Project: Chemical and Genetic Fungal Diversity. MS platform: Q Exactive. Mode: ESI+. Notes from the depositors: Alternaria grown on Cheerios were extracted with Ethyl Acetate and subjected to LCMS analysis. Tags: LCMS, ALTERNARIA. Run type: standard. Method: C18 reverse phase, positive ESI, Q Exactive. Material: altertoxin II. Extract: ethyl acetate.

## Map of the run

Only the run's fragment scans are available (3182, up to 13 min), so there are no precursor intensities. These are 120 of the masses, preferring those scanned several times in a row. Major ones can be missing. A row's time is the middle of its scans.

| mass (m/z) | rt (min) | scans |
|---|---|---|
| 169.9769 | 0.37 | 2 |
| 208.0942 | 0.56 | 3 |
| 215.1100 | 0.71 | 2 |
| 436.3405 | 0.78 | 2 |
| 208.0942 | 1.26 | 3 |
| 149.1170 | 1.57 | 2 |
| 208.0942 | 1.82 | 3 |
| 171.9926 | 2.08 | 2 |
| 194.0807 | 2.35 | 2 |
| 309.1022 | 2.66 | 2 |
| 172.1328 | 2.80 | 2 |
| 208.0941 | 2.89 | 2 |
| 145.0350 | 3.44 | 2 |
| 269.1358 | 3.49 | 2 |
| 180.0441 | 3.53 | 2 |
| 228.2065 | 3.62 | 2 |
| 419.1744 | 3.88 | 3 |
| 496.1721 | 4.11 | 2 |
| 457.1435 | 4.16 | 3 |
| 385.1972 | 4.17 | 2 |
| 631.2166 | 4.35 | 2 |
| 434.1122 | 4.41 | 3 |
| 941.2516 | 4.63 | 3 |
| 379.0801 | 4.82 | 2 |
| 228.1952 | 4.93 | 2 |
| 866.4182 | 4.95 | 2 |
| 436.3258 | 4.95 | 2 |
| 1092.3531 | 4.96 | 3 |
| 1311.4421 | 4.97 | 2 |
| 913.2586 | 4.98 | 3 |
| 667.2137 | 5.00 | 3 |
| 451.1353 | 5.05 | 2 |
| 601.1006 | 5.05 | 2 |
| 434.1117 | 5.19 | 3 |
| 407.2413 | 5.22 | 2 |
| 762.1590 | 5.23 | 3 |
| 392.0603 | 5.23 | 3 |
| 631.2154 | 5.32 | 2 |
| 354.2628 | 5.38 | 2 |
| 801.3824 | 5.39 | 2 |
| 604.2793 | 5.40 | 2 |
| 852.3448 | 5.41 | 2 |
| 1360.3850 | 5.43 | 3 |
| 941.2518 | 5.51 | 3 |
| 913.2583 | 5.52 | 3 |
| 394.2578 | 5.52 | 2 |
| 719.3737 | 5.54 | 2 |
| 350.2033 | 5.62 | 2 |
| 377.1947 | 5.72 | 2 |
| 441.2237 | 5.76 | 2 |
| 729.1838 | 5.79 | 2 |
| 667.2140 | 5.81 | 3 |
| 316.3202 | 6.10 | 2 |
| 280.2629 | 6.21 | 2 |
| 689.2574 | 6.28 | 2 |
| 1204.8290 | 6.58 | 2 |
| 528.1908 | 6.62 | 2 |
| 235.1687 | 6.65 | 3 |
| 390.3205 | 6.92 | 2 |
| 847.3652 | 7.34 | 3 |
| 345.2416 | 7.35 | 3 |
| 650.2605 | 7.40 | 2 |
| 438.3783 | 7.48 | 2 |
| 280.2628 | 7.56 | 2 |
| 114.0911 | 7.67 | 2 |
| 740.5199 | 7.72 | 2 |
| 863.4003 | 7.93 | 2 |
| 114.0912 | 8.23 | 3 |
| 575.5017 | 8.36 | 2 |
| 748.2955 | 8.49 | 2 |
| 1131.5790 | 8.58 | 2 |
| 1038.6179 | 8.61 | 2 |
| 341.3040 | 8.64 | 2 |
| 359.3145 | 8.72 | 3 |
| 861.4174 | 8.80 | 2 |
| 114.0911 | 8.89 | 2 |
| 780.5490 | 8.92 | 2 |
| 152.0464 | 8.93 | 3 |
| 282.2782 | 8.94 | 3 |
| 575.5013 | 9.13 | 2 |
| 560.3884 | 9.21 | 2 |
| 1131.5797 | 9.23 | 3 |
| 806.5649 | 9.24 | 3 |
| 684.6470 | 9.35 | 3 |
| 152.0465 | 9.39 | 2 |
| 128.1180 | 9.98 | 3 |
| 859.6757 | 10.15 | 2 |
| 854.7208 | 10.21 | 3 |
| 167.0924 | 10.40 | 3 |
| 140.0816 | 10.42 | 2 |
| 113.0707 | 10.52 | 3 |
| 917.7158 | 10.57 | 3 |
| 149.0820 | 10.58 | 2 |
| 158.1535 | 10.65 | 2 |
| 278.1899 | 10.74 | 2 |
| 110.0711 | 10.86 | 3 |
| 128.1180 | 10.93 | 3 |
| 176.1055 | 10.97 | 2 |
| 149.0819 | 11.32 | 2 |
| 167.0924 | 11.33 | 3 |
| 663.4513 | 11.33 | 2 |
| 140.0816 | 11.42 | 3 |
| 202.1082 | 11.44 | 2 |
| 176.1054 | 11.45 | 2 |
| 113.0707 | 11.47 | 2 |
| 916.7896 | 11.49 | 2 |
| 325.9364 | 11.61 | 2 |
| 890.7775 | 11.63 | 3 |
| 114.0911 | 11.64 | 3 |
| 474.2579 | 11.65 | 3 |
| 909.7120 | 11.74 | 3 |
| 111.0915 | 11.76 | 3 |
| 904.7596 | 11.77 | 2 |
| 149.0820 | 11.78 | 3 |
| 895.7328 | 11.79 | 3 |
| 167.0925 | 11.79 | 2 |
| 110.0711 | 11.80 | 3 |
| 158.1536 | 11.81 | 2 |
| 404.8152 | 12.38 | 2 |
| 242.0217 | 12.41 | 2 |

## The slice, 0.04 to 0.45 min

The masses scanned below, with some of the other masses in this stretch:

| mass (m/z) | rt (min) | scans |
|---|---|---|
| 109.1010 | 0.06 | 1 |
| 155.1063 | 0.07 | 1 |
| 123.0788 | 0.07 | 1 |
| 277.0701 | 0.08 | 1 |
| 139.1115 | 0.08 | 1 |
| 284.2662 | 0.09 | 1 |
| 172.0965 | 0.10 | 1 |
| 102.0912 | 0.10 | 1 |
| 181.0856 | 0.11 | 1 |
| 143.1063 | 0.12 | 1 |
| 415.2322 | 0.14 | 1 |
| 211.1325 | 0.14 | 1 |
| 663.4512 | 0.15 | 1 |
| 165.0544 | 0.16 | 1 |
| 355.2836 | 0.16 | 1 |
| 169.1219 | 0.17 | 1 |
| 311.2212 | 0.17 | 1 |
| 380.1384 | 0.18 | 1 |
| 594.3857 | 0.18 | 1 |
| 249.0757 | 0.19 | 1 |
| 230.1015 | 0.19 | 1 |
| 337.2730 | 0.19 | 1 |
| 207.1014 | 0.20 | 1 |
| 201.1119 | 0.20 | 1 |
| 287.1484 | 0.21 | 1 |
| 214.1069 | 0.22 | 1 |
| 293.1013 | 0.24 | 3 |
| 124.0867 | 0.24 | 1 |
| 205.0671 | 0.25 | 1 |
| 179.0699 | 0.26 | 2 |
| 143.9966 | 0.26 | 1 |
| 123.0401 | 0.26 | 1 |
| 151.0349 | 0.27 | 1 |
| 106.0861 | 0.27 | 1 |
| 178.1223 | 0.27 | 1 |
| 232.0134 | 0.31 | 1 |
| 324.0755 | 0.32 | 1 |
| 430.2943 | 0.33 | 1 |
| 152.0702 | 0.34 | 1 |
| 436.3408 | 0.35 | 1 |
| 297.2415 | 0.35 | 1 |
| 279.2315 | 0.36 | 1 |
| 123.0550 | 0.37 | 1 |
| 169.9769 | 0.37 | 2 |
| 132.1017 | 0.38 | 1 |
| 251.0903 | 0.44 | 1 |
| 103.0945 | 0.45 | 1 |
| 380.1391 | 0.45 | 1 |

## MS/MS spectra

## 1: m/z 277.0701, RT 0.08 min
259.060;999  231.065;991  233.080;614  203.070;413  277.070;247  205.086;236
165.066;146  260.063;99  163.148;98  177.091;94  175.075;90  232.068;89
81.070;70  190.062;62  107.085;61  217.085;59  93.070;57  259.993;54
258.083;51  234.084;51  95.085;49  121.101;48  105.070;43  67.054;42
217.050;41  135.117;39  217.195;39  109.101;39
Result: C14H13O6+; most likely C14H12O6 as [M+H]+. No structure assigned.
Annotated peaks:
  277.070 = C14H13O6+ (precursor)
  259.060 = C14H11O5+ (loss of H2O)
  233.080 = C13H13O4+ (loss of CO2)
  231.065 = C13H11O4+ (loss of CH2O2)
  205.086 = C12H13O3+ (loss of C2O3)
  203.070 = C12H11O3+ (loss of C2H2O3)
  177.091 = C11H13O2+ (loss of C3O4)
  175.075 = C11H11O2+
  105.070 = C8H9+
  93.070 = C7H9+
  81.070 = C6H9+
  67.054 = C5H7+

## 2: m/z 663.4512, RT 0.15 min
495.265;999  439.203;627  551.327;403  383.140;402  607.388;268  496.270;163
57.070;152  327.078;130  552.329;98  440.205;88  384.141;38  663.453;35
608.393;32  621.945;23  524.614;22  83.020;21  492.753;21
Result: Neutral formula C42H63O4P ([M+H]+); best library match Tris(2,4-di-tert-butylphenyl)phosphate, SMILES CC(C)(C)c1ccc(OP(=O)(Oc2ccc(C(C)(C)C)cc2C(C)(C)C)Oc2ccc(C(C)(C)C)cc2C(C)(C)C)c(C(C)(C)C)c1. Belongs to Organic acids and derivatives > Organic phosphoric acids and derivatives.
Annotated peaks:
  663.453 = C42H64O4P+ (precursor)
  607.388 = C38H56O4P+ (loss of C4H8)
  551.327 = C34H48O4P+
  495.265 = C30H40O4P+
  439.203 = C26H32O4P+
  383.140 = C22H24O4P+
  327.078 = C18H16O4P+

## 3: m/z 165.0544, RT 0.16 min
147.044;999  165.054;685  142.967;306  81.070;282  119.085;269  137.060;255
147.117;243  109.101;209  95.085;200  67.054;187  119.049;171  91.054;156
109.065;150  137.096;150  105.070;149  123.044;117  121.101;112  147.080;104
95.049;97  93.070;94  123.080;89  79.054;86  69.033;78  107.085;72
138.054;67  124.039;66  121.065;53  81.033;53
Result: Composition C9H9O3+; not identified further.
Annotated peaks:
  165.054 = C9H9O3+ (precursor)
  147.044 = C9H7O2+ (loss of H2O)
  137.060 = C8H9O2+ (loss of CO)
  123.044 = C7H7O2+ (loss of C2H2O)
  121.065 = C8H9O+ (loss of CO2)
  119.049 = C8H7O+ (loss of CH2O2)
  109.065 = C7H9O+ (loss of C2O2)
  95.049 = C6H7O+ (loss of C3H2O2)
  93.070 = C7H9+ (loss of C2O3)
  91.054 = C7H7+ (loss of C2H2O3)
  81.070 = C6H9+ (loss of C3O3)
  81.033 = C5H5O+ (loss of C4H4O2)
  79.054 = C6H7+ (loss of C3H2O3)
  69.033 = C4H5O+ (loss of C5H4O2)
  67.054 = C5H7+ (loss of C4H2O3)

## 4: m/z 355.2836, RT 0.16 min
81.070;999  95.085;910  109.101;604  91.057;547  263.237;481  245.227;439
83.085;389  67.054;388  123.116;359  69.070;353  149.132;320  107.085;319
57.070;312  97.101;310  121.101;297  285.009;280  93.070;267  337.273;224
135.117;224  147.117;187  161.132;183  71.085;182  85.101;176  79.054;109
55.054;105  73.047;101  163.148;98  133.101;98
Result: Level 3: C21H38O4 | [M+H]+ | MG 18:2 or isomer. The chain is known only by its carbons and double bonds. Class: monoacylglycerol.
Annotated peaks:
  337.273 = C21H37O3+ (loss of H2O)
  263.237 = C18H31O+ (loss of C3H8O3)
  245.227 = C18H29+
  163.148 = C12H19+
  161.132 = C12H17+
  149.132 = C11H17+
  147.117 = C11H15+
  135.117 = C10H15+
  133.101 = C10H13+
  123.116 = C9H15+
  121.101 = C9H13+
  109.101 = C8H13+
  107.085 = C8H11+
  97.101 = C7H13+
  95.085 = C7H11+
  93.070 = C7H9+
  85.101 = C6H13+
  83.085 = C6H11+
  81.070 = C6H9+
  79.054 = C6H7+

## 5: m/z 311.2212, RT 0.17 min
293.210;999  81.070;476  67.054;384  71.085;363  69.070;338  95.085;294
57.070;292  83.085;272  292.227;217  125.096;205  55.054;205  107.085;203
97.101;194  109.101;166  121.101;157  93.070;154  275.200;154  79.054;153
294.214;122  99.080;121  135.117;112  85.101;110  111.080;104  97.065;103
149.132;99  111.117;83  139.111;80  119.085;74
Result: Level 3: related to FA 18:2;O, with +O -H2 (+13.9793 Da). So [M+H]+ of C18H30O4. Likely change: CH2 oxidized to a carbonyl. The link is tentative.
Annotated peaks:
  293.210 = C18H29O3+ (loss of H2O)
  275.200 = C18H27O2+ (loss of 2 H2O)
  149.132 = C11H17+
  139.111 = C9H15O+
  135.117 = C10H15+
  125.096 = C8H13O+
  121.101 = C9H13+
  119.085 = C9H11+
  111.117 = C8H15+
  111.080 = C7H11O+
  109.101 = C8H13+
  107.085 = C8H11+
  99.080 = C6H11O+
  97.101 = C7H13+
  97.065 = C6H9O+
  95.085 = C7H11+
  93.070 = C7H9+
  85.101 = C6H13+
  83.085 = C6H11+
  81.070 = C6H9+
  79.054 = C6H7+
  71.085 = C5H11+
  69.070 = C5H9+
  67.054 = C5H7+
  57.070 = C4H9+
  55.054 = C4H7+

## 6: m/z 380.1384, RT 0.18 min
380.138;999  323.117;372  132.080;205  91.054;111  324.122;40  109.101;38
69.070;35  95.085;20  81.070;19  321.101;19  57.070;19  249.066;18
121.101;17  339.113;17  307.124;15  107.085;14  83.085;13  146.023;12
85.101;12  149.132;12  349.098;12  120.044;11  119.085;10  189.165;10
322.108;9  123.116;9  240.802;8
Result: Level 3: C24H17N3O2 | [M+H]+ | Benzomalvin B or isomer | CN1C(=O)c2ccccc2-n2c(nc3ccccc3c2=O)C1=Cc1ccccc1. Class: Organoheterocyclic compounds > Pyrimidodiazepines.
Annotated peaks:
  380.138 = C24H18N3O2+ (precursor)
  349.098 = C23H13N2O2+ (loss of CH5N)
  323.117 = C22H15N2O+ (loss of C2H3NO)
  321.101 = C22H13N2O+ (loss of C2H5NO)
  249.066 = C15H9N2O2+
  132.080 = C9H10N+
  120.044 = C7H6NO+
  91.054 = C7H7+

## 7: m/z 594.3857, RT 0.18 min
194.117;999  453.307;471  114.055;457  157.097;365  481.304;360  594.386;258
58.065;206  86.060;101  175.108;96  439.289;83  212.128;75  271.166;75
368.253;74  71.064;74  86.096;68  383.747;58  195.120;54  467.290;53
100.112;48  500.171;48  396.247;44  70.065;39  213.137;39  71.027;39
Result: C30H52N5O7+; most likely C30H51N5O7 as [M+H]+. No structure assigned. Class: Peptidomimetics.
Annotated peaks:
  594.386 = C30H52N5O7+ (precursor)
  481.304 = C29H41N2O4+
  467.290 = C28H39N2O4+
  453.307 = C23H41N4O5+
  396.247 = C20H34N3O5+
  368.253 = C19H34N3O4+
  212.128 = C11H18NO3+
  194.117 = C11H16NO2+
  175.108 = C7H15N2O3+
  157.097 = C7H13N2O2+
  114.055 = C5H8NO2+
  100.112 = C6H14N+
  86.096 = C5H12N+
  86.060 = C4H8NO+
  58.065 = C3H8N+

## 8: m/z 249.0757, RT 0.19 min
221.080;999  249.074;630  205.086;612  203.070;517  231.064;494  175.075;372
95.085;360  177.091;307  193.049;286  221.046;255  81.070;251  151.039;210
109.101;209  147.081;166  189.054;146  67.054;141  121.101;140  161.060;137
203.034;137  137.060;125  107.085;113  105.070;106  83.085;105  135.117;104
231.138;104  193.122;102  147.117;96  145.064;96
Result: Composition C13H13O5+; not identified further.
Annotated peaks:
  249.074 = C13H13O5+ (precursor)
  231.064 = C13H11O4+ (loss of H2O)
  221.080 = C12H13O4+ (loss of CO)
  205.086 = C12H13O3+ (loss of CO2)
  203.070 = C12H11O3+ (loss of CH2O2)
  203.034 = C11H7O4+ (loss of C2H6O)
  193.049 = C10H9O4+ (loss of C3H4O)
  189.054 = C11H9O3+ (loss of C2H4O2)
  177.091 = C11H13O2+ (loss of C2O3)
  175.075 = C11H11O2+ (loss of C2H2O3)
  161.060 = C10H9O2+ (loss of C3H4O3)
  151.039 = C8H7O3+ (loss of C5H6O2)
  147.081 = C10H11O+
  145.064 = C10H9O+
  137.060 = C8H9O2+
  105.070 = C8H9+
  81.070 = C6H9+
  67.054 = C5H7+

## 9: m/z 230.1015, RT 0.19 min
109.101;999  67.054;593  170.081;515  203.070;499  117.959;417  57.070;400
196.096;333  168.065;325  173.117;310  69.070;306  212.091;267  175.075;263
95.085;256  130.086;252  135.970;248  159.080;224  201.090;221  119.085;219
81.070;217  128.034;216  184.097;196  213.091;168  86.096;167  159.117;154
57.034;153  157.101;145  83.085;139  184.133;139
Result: Composition C10H16NO5+; not identified further.
Annotated peaks:
  212.091 = C10H14NO4+ (loss of H2O)
  184.097 = C9H14NO3+ (loss of CH2O2)
  170.081 = C8H12NO3+ (loss of C2H4O2)
  168.065 = C8H10NO3+ (loss of C2H6O2)
  130.086 = C6H12NO2+
  128.034 = C5H6NO3+
  119.085 = C9H11+
  109.101 = C8H13+
  95.085 = C7H11+
  86.096 = C5H12N+
  83.085 = C6H11+
  81.070 = C6H9+
  69.070 = C5H9+
  67.054 = C5H7+
  57.070 = C4H9+
  57.034 = C3H5O+

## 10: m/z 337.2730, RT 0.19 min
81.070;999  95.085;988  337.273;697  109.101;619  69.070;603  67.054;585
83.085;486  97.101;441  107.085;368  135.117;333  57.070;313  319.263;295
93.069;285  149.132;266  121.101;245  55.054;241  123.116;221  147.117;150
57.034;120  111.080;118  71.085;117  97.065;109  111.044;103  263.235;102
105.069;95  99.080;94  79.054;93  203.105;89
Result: Comes out with scan 4, and together they fit one molecule, C21H38O4, as [M+H]+ there and [M+H-H2O]+ here. The ion is then C21H37O3+.
Annotated peaks:
  337.273 = C21H37O3+ (precursor)
  319.263 = C21H35O2+ (loss of H2O)
  263.235 = C18H31O+ (loss of C3H6O2)
  149.132 = C11H17+
  147.117 = C11H15+
  135.117 = C10H15+
  123.116 = C9H15+
  121.101 = C9H13+
  111.080 = C7H11O+
  111.044 = C6H7O2+
  109.101 = C8H13+
  107.085 = C8H11+
  105.069 = C8H9+
  99.080 = C6H11O+
  97.101 = C7H13+
  97.065 = C6H9O+
  95.085 = C7H11+
  93.069 = C7H9+
  83.085 = C6H11+
  81.070 = C6H9+
  79.054 = C6H7+
  71.085 = C5H11+
  69.070 = C5H9+
  67.054 = C5H7+
  57.070 = C4H9+
  57.034 = C3H5O+
  55.054 = C4H7+

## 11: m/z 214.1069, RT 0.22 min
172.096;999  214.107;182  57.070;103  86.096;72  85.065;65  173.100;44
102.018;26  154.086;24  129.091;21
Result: Composition C10H16NO4+; not identified further.
Annotated peaks:
  214.107 = C10H16NO4+ (precursor)
  172.096 = C8H14NO3+ (loss of C2H2O)
  86.096 = C5H12N+
  85.065 = C5H9O+
  57.070 = C4H9+

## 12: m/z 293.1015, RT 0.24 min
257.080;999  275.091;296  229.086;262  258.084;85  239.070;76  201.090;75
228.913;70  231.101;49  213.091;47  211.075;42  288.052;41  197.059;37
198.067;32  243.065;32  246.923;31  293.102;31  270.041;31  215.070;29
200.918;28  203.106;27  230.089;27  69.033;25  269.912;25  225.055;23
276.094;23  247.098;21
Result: Formula C15H16O6, ion [M+H]+. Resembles Altenuene (COc1cc(O)c2c(c1)C1=CC(O)C(O)CC1(C)OC2=O) but not peak for peak; possibly an isomer. Belongs to Organoheterocyclic compounds / Benzopyrans.
Annotated peaks:
  293.102 = C15H17O6+ (precursor)
  275.091 = C15H15O5+ (loss of H2O)
  257.080 = C15H13O4+ (loss of 2 H2O)
  239.070 = C15H11O3+ (loss of 3 H2O)
  231.101 = C14H15O3+ (loss of CH2O3)
  229.086 = C14H13O3+ (loss of CH2O2 + H2O)
  225.055 = C14H9O3+
  215.070 = C13H11O3+ (loss of C2H6O3)
  213.091 = C14H13O2+ (loss of CH4O4)
  211.075 = C14H11O2+
  203.106 = C13H15O2+ (loss of C2H2O4)
  201.090 = C13H13O2+ (loss of C2H4O4)
  197.059 = C13H9O2+
  69.033 = C4H5O+

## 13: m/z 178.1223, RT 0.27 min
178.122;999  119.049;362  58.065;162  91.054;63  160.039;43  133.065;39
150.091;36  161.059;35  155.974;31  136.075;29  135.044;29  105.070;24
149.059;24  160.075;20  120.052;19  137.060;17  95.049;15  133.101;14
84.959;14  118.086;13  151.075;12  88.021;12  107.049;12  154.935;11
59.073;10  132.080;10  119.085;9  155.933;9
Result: Composition C11H16NO+; not identified further.
Ranked candidates for C11H16NO [M]+:
  (2-formylphenyl)methyl-trimethylazanium, C[N+](C)(C)Cc1ccccc1C=O (16%)
  trimethyl(phenacyl)azanium, C[N+](C)(C)CC(=O)c1ccccc1 (9%)
  (3-formylphenyl)methyl-trimethylazanium, C[N+](C)(C)Cc1cccc(C=O)c1 (6%)
  not listed (69%)
Annotated peaks:
  178.122 = C11H16NO+ (precursor)
  150.091 = C9H12NO+ (loss of C2H4)
  136.075 = C8H10NO+ (loss of C3H6)
  133.065 = C9H9O+ (loss of C2H7N)
  119.049 = C8H7O+ (loss of C3H9N)
  105.070 = C8H9+ (loss of C3H7NO)
  95.049 = C6H7O+ (loss of C5H9N)
  91.054 = C7H7+ (loss of C4H9NO)
  58.065 = C3H8N+

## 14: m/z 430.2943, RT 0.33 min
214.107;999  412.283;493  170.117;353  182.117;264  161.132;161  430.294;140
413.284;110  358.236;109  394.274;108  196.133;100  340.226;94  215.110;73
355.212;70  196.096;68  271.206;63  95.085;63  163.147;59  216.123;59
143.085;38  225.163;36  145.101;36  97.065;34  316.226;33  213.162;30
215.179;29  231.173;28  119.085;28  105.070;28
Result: C26H39NO4, [M+H]+, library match (level 2). SMILES CC1(C2C=CC3CC(C)CC(C)C3C2C(=O)c2c(O)c(C(C)CC)n(C)c2O)OC1C.
Annotated peaks:
  430.294 = C26H40NO4+ (precursor)
  412.283 = C26H38NO3+ (loss of H2O)
  394.274 = C26H36NO2+ (loss of 2 H2O)
  358.236 = C22H32NO3+ from *C1C=CC2CC(C)CC(C)C2C1C(=O)c1c(O)c(C(C)CC)n(C)c1O
  340.226 = C22H30NO2+ (loss of C4H10O2)
  316.226 = C20H30NO2+
  231.173 = C16H23O+
  225.163 = C17H21+
  215.179 = C16H23+
  214.107 = C10H16NO4+
  213.162 = C16H21+
  196.133 = C11H18NO2+
  196.096 = C10H14NO3+ from *C(=O)c1c(O)c(C(C)CC)n(C)c1O
  182.117 = C10H16NO2+
  170.117 = C9H16NO2+ from *c1c(O)c(C(C)CC)n(C)c1O
  163.147 = C12H19+
  161.132 = C12H17+
  145.101 = C11H13+
  143.085 = C11H11+
  119.085 = C9H11+
  105.070 = C8H9+
  97.065 = C6H9O+
  95.085 = C7H11+

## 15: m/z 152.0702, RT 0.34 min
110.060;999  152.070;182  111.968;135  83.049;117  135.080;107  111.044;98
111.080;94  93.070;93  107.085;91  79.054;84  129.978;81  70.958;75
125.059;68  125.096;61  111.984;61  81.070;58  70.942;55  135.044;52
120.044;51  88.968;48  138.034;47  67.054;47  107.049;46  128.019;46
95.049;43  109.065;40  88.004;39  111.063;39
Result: C8H10NO2+; most likely C8H9NO2 as [M+H]+. No structure assigned.
Ranked candidates for C8H9NO2 [M+H]+:
  Acetaminophen, CC(=O)Nc1ccc(O)cc1 (26%)
  3-Acetamidophenol, CC(=O)Nc1cccc(O)c1 (7%)
  not listed (67%)
Annotated peaks:
  152.070 = C8H10NO2+ (precursor)
  135.044 = C8H7O2+ (loss of NH3)
  125.059 = C7H9O2+ (loss of HCN)
  120.044 = C7H6NO+ (loss of CH4O)
  111.044 = C6H7O2+ (loss of C2H3N)
  110.060 = C6H8NO+ (loss of C2H2O)
  107.049 = C7H7O+ (loss of CH3NO)
  95.049 = C6H7O+ (loss of C2H3NO)
  93.070 = C7H9+ (loss of CHNO2)
  83.049 = C5H7O+ (loss of C3H3NO)
  81.070 = C6H9+ (loss of C2HNO2)
  79.054 = C6H7+ (loss of C2H3NO2)
  67.054 = C5H7+ (loss of C3H3NO2)

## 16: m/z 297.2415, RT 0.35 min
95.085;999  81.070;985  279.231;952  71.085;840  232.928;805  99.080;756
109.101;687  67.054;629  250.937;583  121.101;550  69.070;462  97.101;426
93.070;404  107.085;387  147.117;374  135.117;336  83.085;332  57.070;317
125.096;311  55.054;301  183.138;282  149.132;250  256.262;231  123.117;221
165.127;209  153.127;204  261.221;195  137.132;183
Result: Composition C18H33O3+; not identified further.
Annotated peaks:
  279.231 = C18H31O2+ (loss of H2O)
  261.221 = C18H29O+ (loss of 2 H2O)
  183.138 = C11H19O2+
  165.127 = C11H17O+
  153.127 = C10H17O+
  149.132 = C11H17+
  147.117 = C11H15+
  137.132 = C10H17+
  135.117 = C10H15+
  125.096 = C8H13O+
  123.117 = C9H15+
  121.101 = C9H13+
  109.101 = C8H13+
  107.085 = C8H11+
  99.080 = C6H11O+
  97.101 = C7H13+
  95.085 = C7H11+
  93.070 = C7H9+
  83.085 = C6H11+
  81.070 = C6H9+
  71.085 = C5H11+
  69.070 = C5H9+
  67.054 = C5H7+
  57.070 = C4H9+
  55.054 = C4H7+

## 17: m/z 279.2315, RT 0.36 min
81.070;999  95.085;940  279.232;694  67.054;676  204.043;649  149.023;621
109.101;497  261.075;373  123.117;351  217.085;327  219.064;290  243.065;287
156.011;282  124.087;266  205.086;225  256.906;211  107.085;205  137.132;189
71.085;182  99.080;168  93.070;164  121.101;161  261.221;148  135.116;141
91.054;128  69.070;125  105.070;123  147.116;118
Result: Composition C18H31O2+; not identified further.
Annotated peaks:
  279.232 = C18H31O2+ (precursor)
  261.221 = C18H29O+ (loss of H2O)
  147.116 = C11H15+
  137.132 = C10H17+
  135.116 = C10H15+
  123.117 = C9H15+
  121.101 = C9H13+
  109.101 = C8H13+
  107.085 = C8H11+
  105.070 = C8H9+
  99.080 = C6H11O+
  95.085 = C7H11+
  93.070 = C7H9+
  91.054 = C7H7+
  81.070 = C6H9+
  71.085 = C5H11+
  69.070 = C5H9+
  67.054 = C5H7+

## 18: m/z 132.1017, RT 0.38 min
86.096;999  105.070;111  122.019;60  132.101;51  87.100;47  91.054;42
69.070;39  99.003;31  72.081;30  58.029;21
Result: C6H14NO2+; most likely C6H13NO2 as [M+H]+. No structure assigned. Class: Carboxylic acids and derivatives.
Ranked candidates for C6H13NO2 [M+H]+:
  Leucine, CC(C)CC(N)C(=O)O (15%)
  Isoleucine, CCC(C)C(N)C(=O)O (4%)
  Norleucine, CCCCC(N)C(=O)O (4%)
  not listed (77%)
Annotated peaks:
  132.101 = C6H14NO2+ (precursor)
  86.096 = C5H12N+ (loss of CH2O2)

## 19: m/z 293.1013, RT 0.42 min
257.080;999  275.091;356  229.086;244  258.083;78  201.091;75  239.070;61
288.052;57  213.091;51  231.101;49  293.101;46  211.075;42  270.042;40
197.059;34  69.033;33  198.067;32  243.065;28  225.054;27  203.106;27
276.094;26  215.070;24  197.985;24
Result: Level 2: Altenuene | C15H16O6 | [M+H]+ | COc1cc(O)c2c(c1)C1=CC(O)C(O)CC1(C)OC2=O. (Organoheterocyclic compounds > Benzopyrans).
Annotated peaks:
  293.101 = C15H17O6+ (precursor)
  275.091 = C15H15O5+ (loss of H2O)
  257.080 = C15H13O4+ (loss of 2 H2O)
  239.070 = C15H11O3+ (loss of 3 H2O)
  231.101 = C14H15O3+ (loss of CH2O3)
  229.086 = C14H13O3+ (loss of CH2O2 + H2O)
  225.054 = C14H9O3+
  215.070 = C13H11O3+ (loss of C2H6O3)
  213.091 = C14H13O2+ (loss of CH4O4)
  211.075 = C14H11O2+
  203.106 = C13H15O2+ (loss of C2H2O4)
  201.091 = C13H13O2+ (loss of C2H4O4)
  197.059 = C13H9O2+
  69.033 = C4H5O+

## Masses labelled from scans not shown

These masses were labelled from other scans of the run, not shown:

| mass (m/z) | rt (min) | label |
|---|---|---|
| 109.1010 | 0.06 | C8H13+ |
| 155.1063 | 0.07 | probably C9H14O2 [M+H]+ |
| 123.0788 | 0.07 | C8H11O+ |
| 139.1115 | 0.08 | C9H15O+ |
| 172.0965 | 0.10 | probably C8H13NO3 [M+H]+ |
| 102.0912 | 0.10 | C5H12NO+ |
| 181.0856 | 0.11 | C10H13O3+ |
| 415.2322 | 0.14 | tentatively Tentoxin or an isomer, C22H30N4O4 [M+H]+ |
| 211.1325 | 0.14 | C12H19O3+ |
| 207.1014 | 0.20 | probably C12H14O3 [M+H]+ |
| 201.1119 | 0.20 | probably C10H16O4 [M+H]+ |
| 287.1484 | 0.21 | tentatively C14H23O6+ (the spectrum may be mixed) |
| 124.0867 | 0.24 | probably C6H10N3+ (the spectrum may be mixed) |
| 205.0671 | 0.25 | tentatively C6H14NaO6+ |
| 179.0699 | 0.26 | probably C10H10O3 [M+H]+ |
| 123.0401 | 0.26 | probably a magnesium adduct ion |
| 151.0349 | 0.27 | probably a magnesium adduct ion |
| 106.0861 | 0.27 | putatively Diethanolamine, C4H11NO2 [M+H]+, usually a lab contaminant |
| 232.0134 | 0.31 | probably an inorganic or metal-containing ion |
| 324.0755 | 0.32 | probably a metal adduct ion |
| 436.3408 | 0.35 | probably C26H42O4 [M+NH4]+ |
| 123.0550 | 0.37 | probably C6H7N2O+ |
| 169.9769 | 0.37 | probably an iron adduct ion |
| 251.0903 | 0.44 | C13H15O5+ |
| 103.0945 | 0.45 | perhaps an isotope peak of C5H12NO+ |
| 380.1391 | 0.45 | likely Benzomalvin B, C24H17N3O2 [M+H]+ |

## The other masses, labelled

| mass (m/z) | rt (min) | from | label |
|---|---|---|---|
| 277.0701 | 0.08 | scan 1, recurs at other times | probably C14H12O6 [M+H]+ (perhaps background, or a peak's tail) |
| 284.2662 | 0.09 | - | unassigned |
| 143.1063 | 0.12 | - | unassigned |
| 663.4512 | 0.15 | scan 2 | putatively Tris(2,4-di-tert-butylphenyl)phosphate, C42H63O4P [M+H]+, usually a lab contaminant |
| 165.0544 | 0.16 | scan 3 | C9H9O3+ |
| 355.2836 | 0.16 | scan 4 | tentatively MG 18:2 or an isomer, C21H38O4 [M+H]+ |
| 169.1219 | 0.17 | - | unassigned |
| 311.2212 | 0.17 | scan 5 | probably C18H30O4 [M+H]+ |
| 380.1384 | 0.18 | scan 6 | tentatively Benzomalvin B or an isomer, C24H17N3O2 [M+H]+ |
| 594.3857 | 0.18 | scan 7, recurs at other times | probably C30H51N5O7 [M+H]+ (perhaps background, or a peak's tail) |
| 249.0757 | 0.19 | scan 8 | C13H13O5+ |
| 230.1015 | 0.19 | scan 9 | C10H16NO5+ |
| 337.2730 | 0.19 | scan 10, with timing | probably [M+H-H2O]+ of the molecule that gives 355.2836 (tentatively MG 18:2 or an isomer) |
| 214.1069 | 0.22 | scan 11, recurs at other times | C10H16NO4+ (perhaps background, or a peak's tail) |
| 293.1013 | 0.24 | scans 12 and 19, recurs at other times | putatively Altenuene, C15H16O6 [M+H]+ (perhaps background, or a peak's tail) |
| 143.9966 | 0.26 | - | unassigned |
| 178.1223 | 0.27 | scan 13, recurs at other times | C11H16NO+ (perhaps background, or a peak's tail) |
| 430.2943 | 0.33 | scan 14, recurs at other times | putatively CCC(C)c1c(O)c(C(=O)C2C3C(C)CC(C)CC3C=CC2C2(C)OC2C)c(O)n1C, C26H39NO4 [M+H]+ (perhaps background, or a peak's tail) |
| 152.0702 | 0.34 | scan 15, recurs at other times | probably C8H9NO2 [M+H]+ (perhaps background, or a peak's tail) |
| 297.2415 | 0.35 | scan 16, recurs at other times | C18H33O3+ (perhaps background, or a peak's tail) |
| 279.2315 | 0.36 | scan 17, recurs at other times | C18H31O2+ (perhaps background, or a peak's tail) |
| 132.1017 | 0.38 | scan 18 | probably C6H13NO2 [M+H]+ |

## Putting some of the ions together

- At 0.16 min, 2 masses probably come from one molecule, tentatively MG 18:2 or an isomer (C21H38O4): 355.2836 [M+H]+ and 337.2730 [M+H-H2O]+.